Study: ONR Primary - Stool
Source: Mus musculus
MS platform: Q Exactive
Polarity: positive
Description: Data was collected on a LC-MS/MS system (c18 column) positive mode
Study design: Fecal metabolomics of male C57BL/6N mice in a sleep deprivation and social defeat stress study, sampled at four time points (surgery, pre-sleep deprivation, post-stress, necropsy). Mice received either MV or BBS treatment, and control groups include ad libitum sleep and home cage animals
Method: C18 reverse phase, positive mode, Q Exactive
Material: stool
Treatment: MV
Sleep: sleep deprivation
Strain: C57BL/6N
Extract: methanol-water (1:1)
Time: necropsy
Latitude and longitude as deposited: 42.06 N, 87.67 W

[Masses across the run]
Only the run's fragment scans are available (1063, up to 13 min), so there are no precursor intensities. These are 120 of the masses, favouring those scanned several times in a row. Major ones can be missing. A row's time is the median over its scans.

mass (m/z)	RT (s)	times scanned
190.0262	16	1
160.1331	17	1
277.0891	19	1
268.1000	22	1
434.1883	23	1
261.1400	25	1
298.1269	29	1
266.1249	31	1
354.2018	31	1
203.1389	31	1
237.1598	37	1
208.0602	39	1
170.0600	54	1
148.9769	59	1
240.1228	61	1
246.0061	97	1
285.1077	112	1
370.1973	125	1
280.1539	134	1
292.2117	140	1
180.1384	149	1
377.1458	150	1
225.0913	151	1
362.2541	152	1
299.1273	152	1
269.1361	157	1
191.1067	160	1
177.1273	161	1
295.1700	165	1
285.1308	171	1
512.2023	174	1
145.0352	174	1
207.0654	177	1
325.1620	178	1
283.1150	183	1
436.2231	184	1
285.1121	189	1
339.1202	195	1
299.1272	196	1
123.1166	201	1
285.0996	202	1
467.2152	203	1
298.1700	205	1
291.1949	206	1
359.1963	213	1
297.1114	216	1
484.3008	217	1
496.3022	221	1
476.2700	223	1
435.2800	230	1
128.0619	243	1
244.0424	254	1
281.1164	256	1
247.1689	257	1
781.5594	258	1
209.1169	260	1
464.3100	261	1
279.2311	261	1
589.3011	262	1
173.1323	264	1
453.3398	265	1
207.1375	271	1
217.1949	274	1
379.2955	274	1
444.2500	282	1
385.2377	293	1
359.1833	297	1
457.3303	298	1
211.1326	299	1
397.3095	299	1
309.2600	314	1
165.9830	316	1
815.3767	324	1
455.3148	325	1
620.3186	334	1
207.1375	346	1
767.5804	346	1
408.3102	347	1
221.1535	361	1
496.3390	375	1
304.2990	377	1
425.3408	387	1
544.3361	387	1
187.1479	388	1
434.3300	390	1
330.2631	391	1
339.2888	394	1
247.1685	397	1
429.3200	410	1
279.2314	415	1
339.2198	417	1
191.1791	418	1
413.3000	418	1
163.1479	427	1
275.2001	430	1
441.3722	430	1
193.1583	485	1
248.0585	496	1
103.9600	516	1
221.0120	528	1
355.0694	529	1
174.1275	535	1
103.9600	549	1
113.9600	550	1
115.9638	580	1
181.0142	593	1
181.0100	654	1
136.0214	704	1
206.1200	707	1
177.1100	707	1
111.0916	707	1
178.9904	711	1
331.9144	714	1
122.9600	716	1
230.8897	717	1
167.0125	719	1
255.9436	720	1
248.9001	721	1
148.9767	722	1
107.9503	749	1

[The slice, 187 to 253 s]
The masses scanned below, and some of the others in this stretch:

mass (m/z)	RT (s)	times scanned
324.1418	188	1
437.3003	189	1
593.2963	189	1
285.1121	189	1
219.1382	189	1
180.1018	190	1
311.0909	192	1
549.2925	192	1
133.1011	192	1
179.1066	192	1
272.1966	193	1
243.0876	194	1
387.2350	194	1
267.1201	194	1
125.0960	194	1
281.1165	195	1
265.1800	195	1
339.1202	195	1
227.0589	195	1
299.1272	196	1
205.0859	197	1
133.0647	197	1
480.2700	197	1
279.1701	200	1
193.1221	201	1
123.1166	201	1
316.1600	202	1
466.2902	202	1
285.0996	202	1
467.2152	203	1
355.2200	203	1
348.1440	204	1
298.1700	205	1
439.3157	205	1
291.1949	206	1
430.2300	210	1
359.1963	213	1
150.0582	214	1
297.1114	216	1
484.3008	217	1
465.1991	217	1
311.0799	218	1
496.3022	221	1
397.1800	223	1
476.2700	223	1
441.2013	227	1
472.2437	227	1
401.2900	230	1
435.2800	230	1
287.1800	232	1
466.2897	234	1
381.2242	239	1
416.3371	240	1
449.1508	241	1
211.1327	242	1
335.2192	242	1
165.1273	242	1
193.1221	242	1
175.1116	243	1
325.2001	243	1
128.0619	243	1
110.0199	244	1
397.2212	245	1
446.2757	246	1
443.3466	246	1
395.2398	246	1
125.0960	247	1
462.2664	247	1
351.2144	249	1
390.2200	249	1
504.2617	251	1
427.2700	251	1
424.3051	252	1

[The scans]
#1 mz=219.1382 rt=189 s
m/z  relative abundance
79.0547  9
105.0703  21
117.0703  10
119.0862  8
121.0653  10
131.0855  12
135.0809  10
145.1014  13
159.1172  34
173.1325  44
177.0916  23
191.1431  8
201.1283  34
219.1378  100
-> Composition C14H19O2+; not identified further.
Assigned peaks:
  m/z 79.0547 C6H7+
  m/z 105.0703 C8H9+
  m/z 117.0703 C9H9+
  m/z 119.0862 C9H11+
  m/z 121.0653 C8H9O+ (C6H10O lost)
  m/z 131.0855 C10H11+ (C4H8O2 lost)
  m/z 135.0809 C9H11O+ (C5H8O lost)
  m/z 145.1014 C11H13+ (C3H6O2 lost)
  m/z 159.1172 C12H15+ (C2H4O2 lost)
  m/z 173.1325 C13H17+ (CH2O2 lost)
  m/z 177.0916 C11H13O2+ (C3H6 lost)
  m/z 191.1431 C13H19O+ (CO lost)
  m/z 219.1378 precursor

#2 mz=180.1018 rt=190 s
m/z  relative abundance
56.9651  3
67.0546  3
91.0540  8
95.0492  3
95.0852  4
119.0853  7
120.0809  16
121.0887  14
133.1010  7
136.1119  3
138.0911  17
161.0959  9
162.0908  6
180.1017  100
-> Composition C10H14NO2+; not identified further.
Assigned peaks:
  m/z 67.0546 C5H7+
  m/z 91.0540 C7H7+ (C3H7NO2 lost)
  m/z 95.0492 C6H7O+ (C4H7NO lost)
  m/z 95.0852 C7H11+ (C3H3NO2 lost)
  m/z 119.0853 C9H11+ (CH3NO2 lost)
  m/z 120.0809 C8H10N+ (C2H4O2 lost)
  m/z 121.0887 C8H11N+•
  m/z 136.1119 C9H14N+ (CO2 lost)
  m/z 138.0911 C8H12NO+ (C2H2O lost)
  m/z 162.0908 C10H12NO+ (H2O lost)
  m/z 180.1017 precursor

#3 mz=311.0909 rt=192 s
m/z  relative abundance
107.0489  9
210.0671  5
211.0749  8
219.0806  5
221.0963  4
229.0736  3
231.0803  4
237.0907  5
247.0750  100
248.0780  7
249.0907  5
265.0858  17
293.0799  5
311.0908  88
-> C18H15O5+; most likely C18H14O5 as [M+H]+. No structure assigned.
Assigned peaks:
  m/z 107.0489 C7H7O+
  m/z 211.0749 C14H11O2+
  m/z 219.0806 C16H11O+ (C2H4O4 lost)
  m/z 237.0907 C16H13O2+ (C2H2O3 lost)
  m/z 247.0750 C17H11O2+ (CH2O2 + H2O lost)
  m/z 249.0907 C17H13O2+ (CH2O3 lost)
  m/z 265.0858 C17H13O3+ (CH2O2 lost)
  m/z 293.0799 C18H13O4+ (H2O lost)
  m/z 311.0908 precursor

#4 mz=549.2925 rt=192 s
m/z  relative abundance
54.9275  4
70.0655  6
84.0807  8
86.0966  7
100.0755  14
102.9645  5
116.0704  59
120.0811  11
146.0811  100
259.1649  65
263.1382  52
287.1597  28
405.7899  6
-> C27H41N4O8+; most likely C27H40N4O8 as [M+H]+. No structure assigned. Class: Carboxylic acids and derivatives.
Assigned peaks:
  m/z 70.0655 C4H8N+
  m/z 84.0807 C5H10N+
  m/z 86.0966 C5H12N+
  m/z 100.0755 C5H10NO+
  m/z 116.0704 C5H10NO2+
  m/z 120.0811 C8H10N+
  m/z 146.0811 C6H12NO3+
  m/z 259.1649 C12H23N2O4+
  m/z 263.1382 C14H19N2O3+
  m/z 287.1597 C13H23N2O5+

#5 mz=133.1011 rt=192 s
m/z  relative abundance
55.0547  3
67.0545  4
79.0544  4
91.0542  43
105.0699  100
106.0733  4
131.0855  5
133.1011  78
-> Composition C10H13+; not identified further.
Assigned peaks:
  m/z 79.0544 C6H7+ (C4H6 lost)
  m/z 91.0542 C7H7+ (C3H6 lost)
  m/z 105.0699 C8H9+ (C2H4 lost)
  m/z 133.1011 precursor

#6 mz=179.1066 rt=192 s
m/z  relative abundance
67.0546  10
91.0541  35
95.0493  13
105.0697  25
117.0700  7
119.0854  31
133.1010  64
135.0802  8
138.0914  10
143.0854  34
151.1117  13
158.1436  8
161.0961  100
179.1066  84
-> Composition C11H15O2+; not identified further.
Assigned peaks:
  m/z 67.0546 C5H7+
  m/z 91.0541 C7H7+ (C4H8O2 lost)
  m/z 95.0493 C6H7O+ (C5H8O lost)
  m/z 105.0697 C8H9+ (C3H6O2 lost)
  m/z 117.0700 C9H9+ (C2H6O2 lost)
  m/z 119.0854 C9H11+ (C2H4O2 lost)
  m/z 133.1010 C10H13+ (CH2O2 lost)
  m/z 135.0802 C9H11O+ (C2H4O lost)
  m/z 143.0854 C11H11+ (2 H2O lost)
  m/z 151.1117 C10H15O+ (CO lost)
  m/z 161.0961 C11H13O+ (H2O lost)
  m/z 179.1066 precursor

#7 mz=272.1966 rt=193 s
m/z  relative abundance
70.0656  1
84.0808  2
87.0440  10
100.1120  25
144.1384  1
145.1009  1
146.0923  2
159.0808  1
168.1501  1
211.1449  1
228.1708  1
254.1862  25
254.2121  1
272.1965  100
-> Ion formula probably C13H26N3O3+.
Assigned peaks:
  m/z 70.0656 C4H8N+
  m/z 84.0808 C5H10N+
  m/z 87.0440 C4H7O2+
  m/z 100.1120 C6H14N+
  m/z 144.1384 C8H18NO+
  m/z 145.1009 C11H13+
  m/z 146.0923 C5H12N3O2+
  m/z 168.1501 C9H18N3+
  m/z 211.1449 C11H19N2O2+ (C2H7NO lost)
  m/z 228.1708 C11H22N3O2+ (C2H4O lost)
  m/z 254.1862 C13H24N3O2+ (H2O lost)
  m/z 272.1965 precursor

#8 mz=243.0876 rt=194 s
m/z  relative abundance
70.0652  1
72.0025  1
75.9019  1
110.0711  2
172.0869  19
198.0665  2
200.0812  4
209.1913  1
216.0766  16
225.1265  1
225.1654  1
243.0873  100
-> Best structure, with high confidence: lumichrome, Cc1cc2nc3[nH]c(=O)[nH]c(=O)c3nc2cc1C (C12H10N4O2, [M+H]+). Class: Pteridines and derivatives.
Ranked candidates for C12H10N4O2 [M+H]+:
  lumichrome, Cc1cc2nc3[nH]c(=O)[nH]c(=O)c3nc2cc1C: 0.93
  something else: 0.07
Assigned peaks:
  m/z 172.0869 C10H10N3+ (C2HNO2 lost)
  m/z 198.0665 C11H8N3O+ (CH3NO lost)
  m/z 200.0812 C11H10N3O+ (HNCO lost)
  m/z 216.0766 C11H10N3O2+ (HCN lost)
  m/z 243.0873 precursor

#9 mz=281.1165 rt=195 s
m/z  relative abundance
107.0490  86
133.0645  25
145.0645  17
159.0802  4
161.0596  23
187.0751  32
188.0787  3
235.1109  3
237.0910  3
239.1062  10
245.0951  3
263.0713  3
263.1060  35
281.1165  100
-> Composition C18H17O3+; not identified further.
Assigned peaks:
  m/z 107.0490 C7H7O+
  m/z 133.0645 C9H9O+
  m/z 145.0645 C10H9O+
  m/z 159.0802 C11H11O+
  m/z 161.0596 C10H9O2+
  m/z 187.0751 C12H11O2+ (C6H6O lost)
  m/z 239.1062 C16H15O2+ (C2H2O lost)
  m/z 263.1060 C18H15O2+ (H2O lost)
  m/z 281.1165 precursor

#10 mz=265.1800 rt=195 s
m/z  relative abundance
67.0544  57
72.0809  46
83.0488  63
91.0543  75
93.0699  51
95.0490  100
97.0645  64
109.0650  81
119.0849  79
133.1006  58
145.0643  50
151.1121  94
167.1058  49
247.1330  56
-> Composition C16H25O3+; not identified further.
Ranked candidates for C16H24O3 [M+H]+:
  dinor-OPDA, CCC=CCC1C(=O)C=CC1CCCCCC(=O)O: 0.26
  but-3-enyl 2-(3-oxo-2-pent-2-enylcyclopentyl)acetate, C=CCCOC(=O)CC1CCC(=O)C1CC=CCC: 0.11
  something else: 0.63
Assigned peaks:
  m/z 67.0544 C5H7+
  m/z 83.0488 C5H7O+
  m/z 91.0543 C7H7+
  m/z 93.0699 C7H9+
  m/z 95.0490 C6H7O+
  m/z 97.0645 C6H9O+
  m/z 109.0650 C7H9O+
  m/z 119.0849 C9H11+
  m/z 133.1006 C10H13+
  m/z 145.0643 C10H9O+
  m/z 151.1121 C10H15O+
  m/z 167.1058 C10H15O2+ (C6H10O lost)

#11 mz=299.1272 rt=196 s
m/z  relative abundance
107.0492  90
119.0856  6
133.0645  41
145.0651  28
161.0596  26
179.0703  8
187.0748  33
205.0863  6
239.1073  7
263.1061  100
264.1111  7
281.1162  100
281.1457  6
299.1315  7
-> Neutral formula C18H18O4 ([M+H]+); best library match Enterolactone, SMILES O=C1OCC(Cc2cccc(O)c2)C1Cc1cccc(O)c1. Class: Lignans, neolignans and related compounds > Furanoid lignans.
Assigned peaks:
  m/z 107.0492 C7H7O+
  m/z 133.0645 C9H9O+
  m/z 145.0651 C10H9O+
  m/z 161.0596 C10H9O2+
  m/z 179.0703 C10H11O3+
  m/z 187.0748 C12H11O2+
  m/z 205.0863 C12H13O3+ (C6H6O lost)
  m/z 239.1073 C16H15O2+ (C2H4O2 lost)
  m/z 263.1061 C18H15O2+ (2 H2O lost)
  m/z 281.1162 C18H17O3+ (H2O lost)

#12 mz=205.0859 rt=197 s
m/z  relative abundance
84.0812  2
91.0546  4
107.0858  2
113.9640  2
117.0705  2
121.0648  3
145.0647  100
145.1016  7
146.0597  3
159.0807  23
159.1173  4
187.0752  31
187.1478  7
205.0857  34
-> Composition C12H13O3+; not identified further.
Assigned peaks:
  m/z 145.0647 C10H9O+ (C2H4O2 lost)
  m/z 159.0807 C11H11O+ (CH2O2 lost)
  m/z 187.0752 C12H11O2+ (H2O lost)
  m/z 205.0857 precursor

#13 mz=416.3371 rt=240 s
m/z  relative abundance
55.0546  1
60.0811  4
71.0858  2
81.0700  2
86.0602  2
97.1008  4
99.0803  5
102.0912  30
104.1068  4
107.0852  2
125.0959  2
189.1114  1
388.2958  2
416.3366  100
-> Ion formula probably C23H46NO5+.
Assigned peaks:
  m/z 55.0546 C4H7+
  m/z 60.0811 C3H10N+
  m/z 71.0858 C5H11+
  m/z 81.0700 C6H9+
  m/z 86.0602 C4H8NO+
  m/z 97.1008 C7H13+
  m/z 99.0803 C6H11O+
  m/z 102.0912 C5H12NO+
  m/z 104.1068 C5H14NO+
  m/z 107.0852 C8H11+
  m/z 125.0959 C8H13O+
  m/z 189.1114 C9H17O4+
  m/z 416.3366 precursor

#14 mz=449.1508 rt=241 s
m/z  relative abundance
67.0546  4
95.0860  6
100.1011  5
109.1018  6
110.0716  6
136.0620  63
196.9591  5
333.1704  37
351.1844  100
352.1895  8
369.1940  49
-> Precursor loses SO3 to 369.1940. Small ions: 109.1018 C8H13+, 95.0860 C7H11+.

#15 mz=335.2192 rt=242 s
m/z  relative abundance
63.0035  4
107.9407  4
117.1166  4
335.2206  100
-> Ion formula probably C20H31O4+. This scan alone may not settle the call.

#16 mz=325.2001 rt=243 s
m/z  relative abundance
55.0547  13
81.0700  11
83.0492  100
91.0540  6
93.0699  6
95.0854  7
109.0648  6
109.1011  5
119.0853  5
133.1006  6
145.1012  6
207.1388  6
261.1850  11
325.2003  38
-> Ion formula probably C18H29O5+.
Assigned peaks:
  m/z 55.0547 C4H7+
  m/z 81.0700 C6H9+
  m/z 83.0492 C5H7O+
  m/z 91.0540 C7H7+
  m/z 93.0699 C7H9+
  m/z 95.0854 C7H11+
  m/z 109.0648 C7H9O+
  m/z 109.1011 C8H13+
  m/z 119.0853 C9H11+
  m/z 133.1006 C10H13+
  m/z 145.1012 C11H13+
  m/z 207.1388 C13H19O2+
  m/z 261.1850 C17H25O2+ (CH2O2 + H2O lost)
  m/z 325.2003 precursor

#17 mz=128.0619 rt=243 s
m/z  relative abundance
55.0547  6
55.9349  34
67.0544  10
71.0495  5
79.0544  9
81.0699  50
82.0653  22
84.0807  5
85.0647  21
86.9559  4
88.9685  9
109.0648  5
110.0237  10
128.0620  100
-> Reads as inorganic or metal-containing ion. This scan alone may not settle the call.

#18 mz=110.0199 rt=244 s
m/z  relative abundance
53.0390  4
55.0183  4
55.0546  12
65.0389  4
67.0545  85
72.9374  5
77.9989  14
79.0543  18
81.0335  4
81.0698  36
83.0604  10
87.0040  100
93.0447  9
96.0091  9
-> Unknown.

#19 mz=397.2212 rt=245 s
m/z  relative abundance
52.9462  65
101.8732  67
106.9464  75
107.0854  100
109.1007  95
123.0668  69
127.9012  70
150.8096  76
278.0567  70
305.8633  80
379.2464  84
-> Ion formula probably C21H33O7+. This scan alone may not settle the call.

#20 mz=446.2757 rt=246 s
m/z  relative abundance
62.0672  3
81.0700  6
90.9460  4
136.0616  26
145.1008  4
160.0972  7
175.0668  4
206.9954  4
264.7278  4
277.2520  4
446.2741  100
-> Ion formula probably C23H36N5O4+. Another ion of the same compound would help confirm this.
Assigned peaks:
  m/z 81.0700 C6H9+
  m/z 136.0616 C5H6N5+
  m/z 145.1008 C11H13+
  m/z 160.0972 C7H14NO3+
  m/z 277.2520 C19H33O+
  m/z 446.2741 precursor

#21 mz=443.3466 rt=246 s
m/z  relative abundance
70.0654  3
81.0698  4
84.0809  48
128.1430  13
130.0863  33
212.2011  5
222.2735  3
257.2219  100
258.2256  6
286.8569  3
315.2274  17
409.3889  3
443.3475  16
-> C24H47N2O5+; most likely C24H46N2O5 as [M+H]+. No structure assigned. This scan alone may not settle the call.
Assigned peaks:
  m/z 84.0809 C5H10N+
  m/z 128.1430 C8H18N+
  m/z 130.0863 C6H12NO2+
  m/z 212.2011 C13H26NO+
  m/z 257.2219 C14H29N2O2+
  m/z 315.2274 C16H31N2O4+
  m/z 443.3475 precursor

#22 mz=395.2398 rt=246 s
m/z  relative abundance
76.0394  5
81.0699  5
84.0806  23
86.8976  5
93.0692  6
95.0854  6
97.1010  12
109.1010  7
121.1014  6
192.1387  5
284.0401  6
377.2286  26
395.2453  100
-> Precursor loses H2O to 377.2286. Small ions: 121.1014 C9H13+, 109.1010 C8H13+, 97.1010 C7H13+, 95.0854 C7H11+, 93.0692 C7H9+, 84.0806 C5H10N+, 81.0699 C6H9+, 76.0394 C2H6NO2+. Often a marker: 84.0806 (lysine or pipecolate immonium); isomers are possible.

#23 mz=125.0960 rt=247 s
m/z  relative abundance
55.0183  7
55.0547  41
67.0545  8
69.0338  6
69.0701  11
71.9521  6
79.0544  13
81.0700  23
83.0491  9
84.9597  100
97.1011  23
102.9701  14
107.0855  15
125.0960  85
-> C8H13O+; most likely C8H12O as [M+H]+. No structure assigned.
Ranked candidates for C8H12O [M+H]+:
  3,5-Dimethyl-2-cyclohexen-1-one, CC1=CC(=O)CC(C)C1: 0.04
  3,4-dimethylcyclohex-2-en-1-one, CC1=CC(=O)CCC1C: 0.04
  2,5-dimethylcyclohex-2-en-1-one, CC1=CCC(C)CC1=O: 0.04
  something else: 0.88
Assigned peaks:
  m/z 55.0183 C3H3O+ (C5H10 lost)
  m/z 55.0547 C4H7+ (C4H6O lost)
  m/z 67.0545 C5H7+ (C3H6O lost)
  m/z 69.0338 C4H5O+ (C4H8 lost)
  m/z 69.0701 C5H9+ (C3H4O lost)
  m/z 79.0544 C6H7+ (C2H6O lost)
  m/z 81.0700 C6H9+ (C2H4O lost)
  m/z 83.0491 C5H7O+ (C3H6 lost)
  m/z 97.1011 C7H13+ (CO lost)
  m/z 107.0855 C8H11+ (H2O lost)
  m/z 125.0960 precursor

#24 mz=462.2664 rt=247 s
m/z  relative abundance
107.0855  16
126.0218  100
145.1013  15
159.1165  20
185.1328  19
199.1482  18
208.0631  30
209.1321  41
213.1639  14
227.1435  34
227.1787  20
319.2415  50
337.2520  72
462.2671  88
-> Ion formula probably C26H40NO4S+.
Assigned peaks:
  m/z 107.0855 C8H11+
  m/z 126.0218 C2H8NO3S+
  m/z 145.1013 C11H13+
  m/z 159.1165 C12H15+
  m/z 185.1328 C14H17+
  m/z 199.1482 C15H19+
  m/z 208.0631 C7H14NO4S+
  m/z 209.1321 C16H17+
  m/z 213.1639 C16H21+
  m/z 227.1435 C16H19O+
  m/z 227.1787 C17H23+
  m/z 319.2415 C24H31+
  m/z 337.2520 C24H33O+
  m/z 462.2671 precursor

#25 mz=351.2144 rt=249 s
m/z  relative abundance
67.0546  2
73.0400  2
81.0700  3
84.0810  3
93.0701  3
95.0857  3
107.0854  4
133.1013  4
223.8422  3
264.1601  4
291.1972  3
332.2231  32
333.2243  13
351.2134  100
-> Small ions: 133.1013 C10H13+, 107.0854 C8H11+, 95.0857 C7H11+, 93.0701 C7H9+, 84.0810 C5H10N+, 81.0700 C6H9+, 73.0400 C2H5N2O+, 67.0546 C5H7+.

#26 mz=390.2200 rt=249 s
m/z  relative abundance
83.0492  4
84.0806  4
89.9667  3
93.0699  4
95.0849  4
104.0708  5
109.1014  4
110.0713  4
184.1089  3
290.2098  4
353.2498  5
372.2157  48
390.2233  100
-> Small ions: 110.0713 C5H8N3+, 109.1014 C8H13+, 104.0708 C4H10NO2+, 95.0849 C7H11+, 93.0699 C7H9+, 84.0806 C5H10N+, 83.0492 C5H7O+.

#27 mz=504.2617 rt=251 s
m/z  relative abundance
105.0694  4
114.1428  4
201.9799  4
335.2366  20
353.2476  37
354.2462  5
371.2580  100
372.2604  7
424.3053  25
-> Ion formula probably C24H42NO8S+.

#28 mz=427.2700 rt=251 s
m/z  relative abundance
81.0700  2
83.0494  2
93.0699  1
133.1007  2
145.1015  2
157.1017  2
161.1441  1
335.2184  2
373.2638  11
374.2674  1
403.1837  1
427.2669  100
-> Small ions: 157.1017 C12H13+, 145.1015 C11H13+, 133.1007 C10H13+, 93.0699 C7H9+, 83.0494 C5H7O+, 81.0700 C6H9+.

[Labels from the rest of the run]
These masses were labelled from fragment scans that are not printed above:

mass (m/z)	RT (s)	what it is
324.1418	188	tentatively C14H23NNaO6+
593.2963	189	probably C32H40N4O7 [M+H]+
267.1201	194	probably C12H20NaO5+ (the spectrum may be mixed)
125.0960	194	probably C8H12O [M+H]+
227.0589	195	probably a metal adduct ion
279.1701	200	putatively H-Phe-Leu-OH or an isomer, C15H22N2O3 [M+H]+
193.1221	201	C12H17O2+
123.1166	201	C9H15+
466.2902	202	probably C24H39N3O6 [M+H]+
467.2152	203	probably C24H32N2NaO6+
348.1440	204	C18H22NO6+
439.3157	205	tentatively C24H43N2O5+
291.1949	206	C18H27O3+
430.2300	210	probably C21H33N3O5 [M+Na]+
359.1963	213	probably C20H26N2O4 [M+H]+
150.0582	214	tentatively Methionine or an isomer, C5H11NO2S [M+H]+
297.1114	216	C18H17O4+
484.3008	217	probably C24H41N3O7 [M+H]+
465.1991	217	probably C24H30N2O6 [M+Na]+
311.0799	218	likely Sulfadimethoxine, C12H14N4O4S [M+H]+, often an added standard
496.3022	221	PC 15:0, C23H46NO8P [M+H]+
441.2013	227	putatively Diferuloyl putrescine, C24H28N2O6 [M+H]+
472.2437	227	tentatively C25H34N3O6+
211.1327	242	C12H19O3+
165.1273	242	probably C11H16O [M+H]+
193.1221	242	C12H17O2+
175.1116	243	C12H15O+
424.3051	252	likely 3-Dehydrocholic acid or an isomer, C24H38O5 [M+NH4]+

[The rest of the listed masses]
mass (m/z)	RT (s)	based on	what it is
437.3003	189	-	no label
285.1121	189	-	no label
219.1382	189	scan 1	C14H19O2+
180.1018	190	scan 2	C10H14NO2+
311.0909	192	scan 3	probably C18H14O5 [M+H]+
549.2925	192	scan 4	probably C27H40N4O8 [M+H]+
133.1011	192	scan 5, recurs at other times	C10H13+ (perhaps background, or a peak's tail)
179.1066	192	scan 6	C11H15O2+
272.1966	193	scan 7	tentatively C13H26N3O3+
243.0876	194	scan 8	lumichrome, C12H10N4O2 [M+H]+
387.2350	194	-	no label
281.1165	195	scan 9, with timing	probably [M+H-H2O]+ of the molecule that gives 299.1272 (putatively Enterolactone)
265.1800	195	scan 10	C16H25O3+
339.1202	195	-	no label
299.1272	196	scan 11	putatively Enterolactone, C18H18O4 [M+H]+
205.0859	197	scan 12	C12H13O3+
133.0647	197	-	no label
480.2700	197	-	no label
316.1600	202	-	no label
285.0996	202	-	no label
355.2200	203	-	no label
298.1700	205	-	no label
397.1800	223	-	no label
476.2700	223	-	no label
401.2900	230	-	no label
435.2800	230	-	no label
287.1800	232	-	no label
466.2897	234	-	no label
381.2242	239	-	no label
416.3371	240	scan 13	tentatively C23H46NO5+
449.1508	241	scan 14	no label
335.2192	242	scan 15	tentatively C20H31O4+
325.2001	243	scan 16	tentatively C18H29O5+
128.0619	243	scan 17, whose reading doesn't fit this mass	no label
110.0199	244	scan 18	no label
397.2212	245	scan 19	tentatively C21H33O7+
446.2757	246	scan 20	tentatively C23H36N5O4+
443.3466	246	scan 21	probably C24H46N2O5 [M+H]+
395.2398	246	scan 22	no label
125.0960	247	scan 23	probably C8H12O [M+H]+
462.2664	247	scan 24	tentatively C26H40NO4S+
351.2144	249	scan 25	no label
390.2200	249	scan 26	no label
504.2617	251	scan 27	tentatively C24H42NO8S+
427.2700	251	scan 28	no label

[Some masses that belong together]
- At 196 s, 2 masses probably come from one molecule, putatively Enterolactone (C18H18O4): 299.1272 [M+H]+ and 281.1165 [M+H-H2O]+.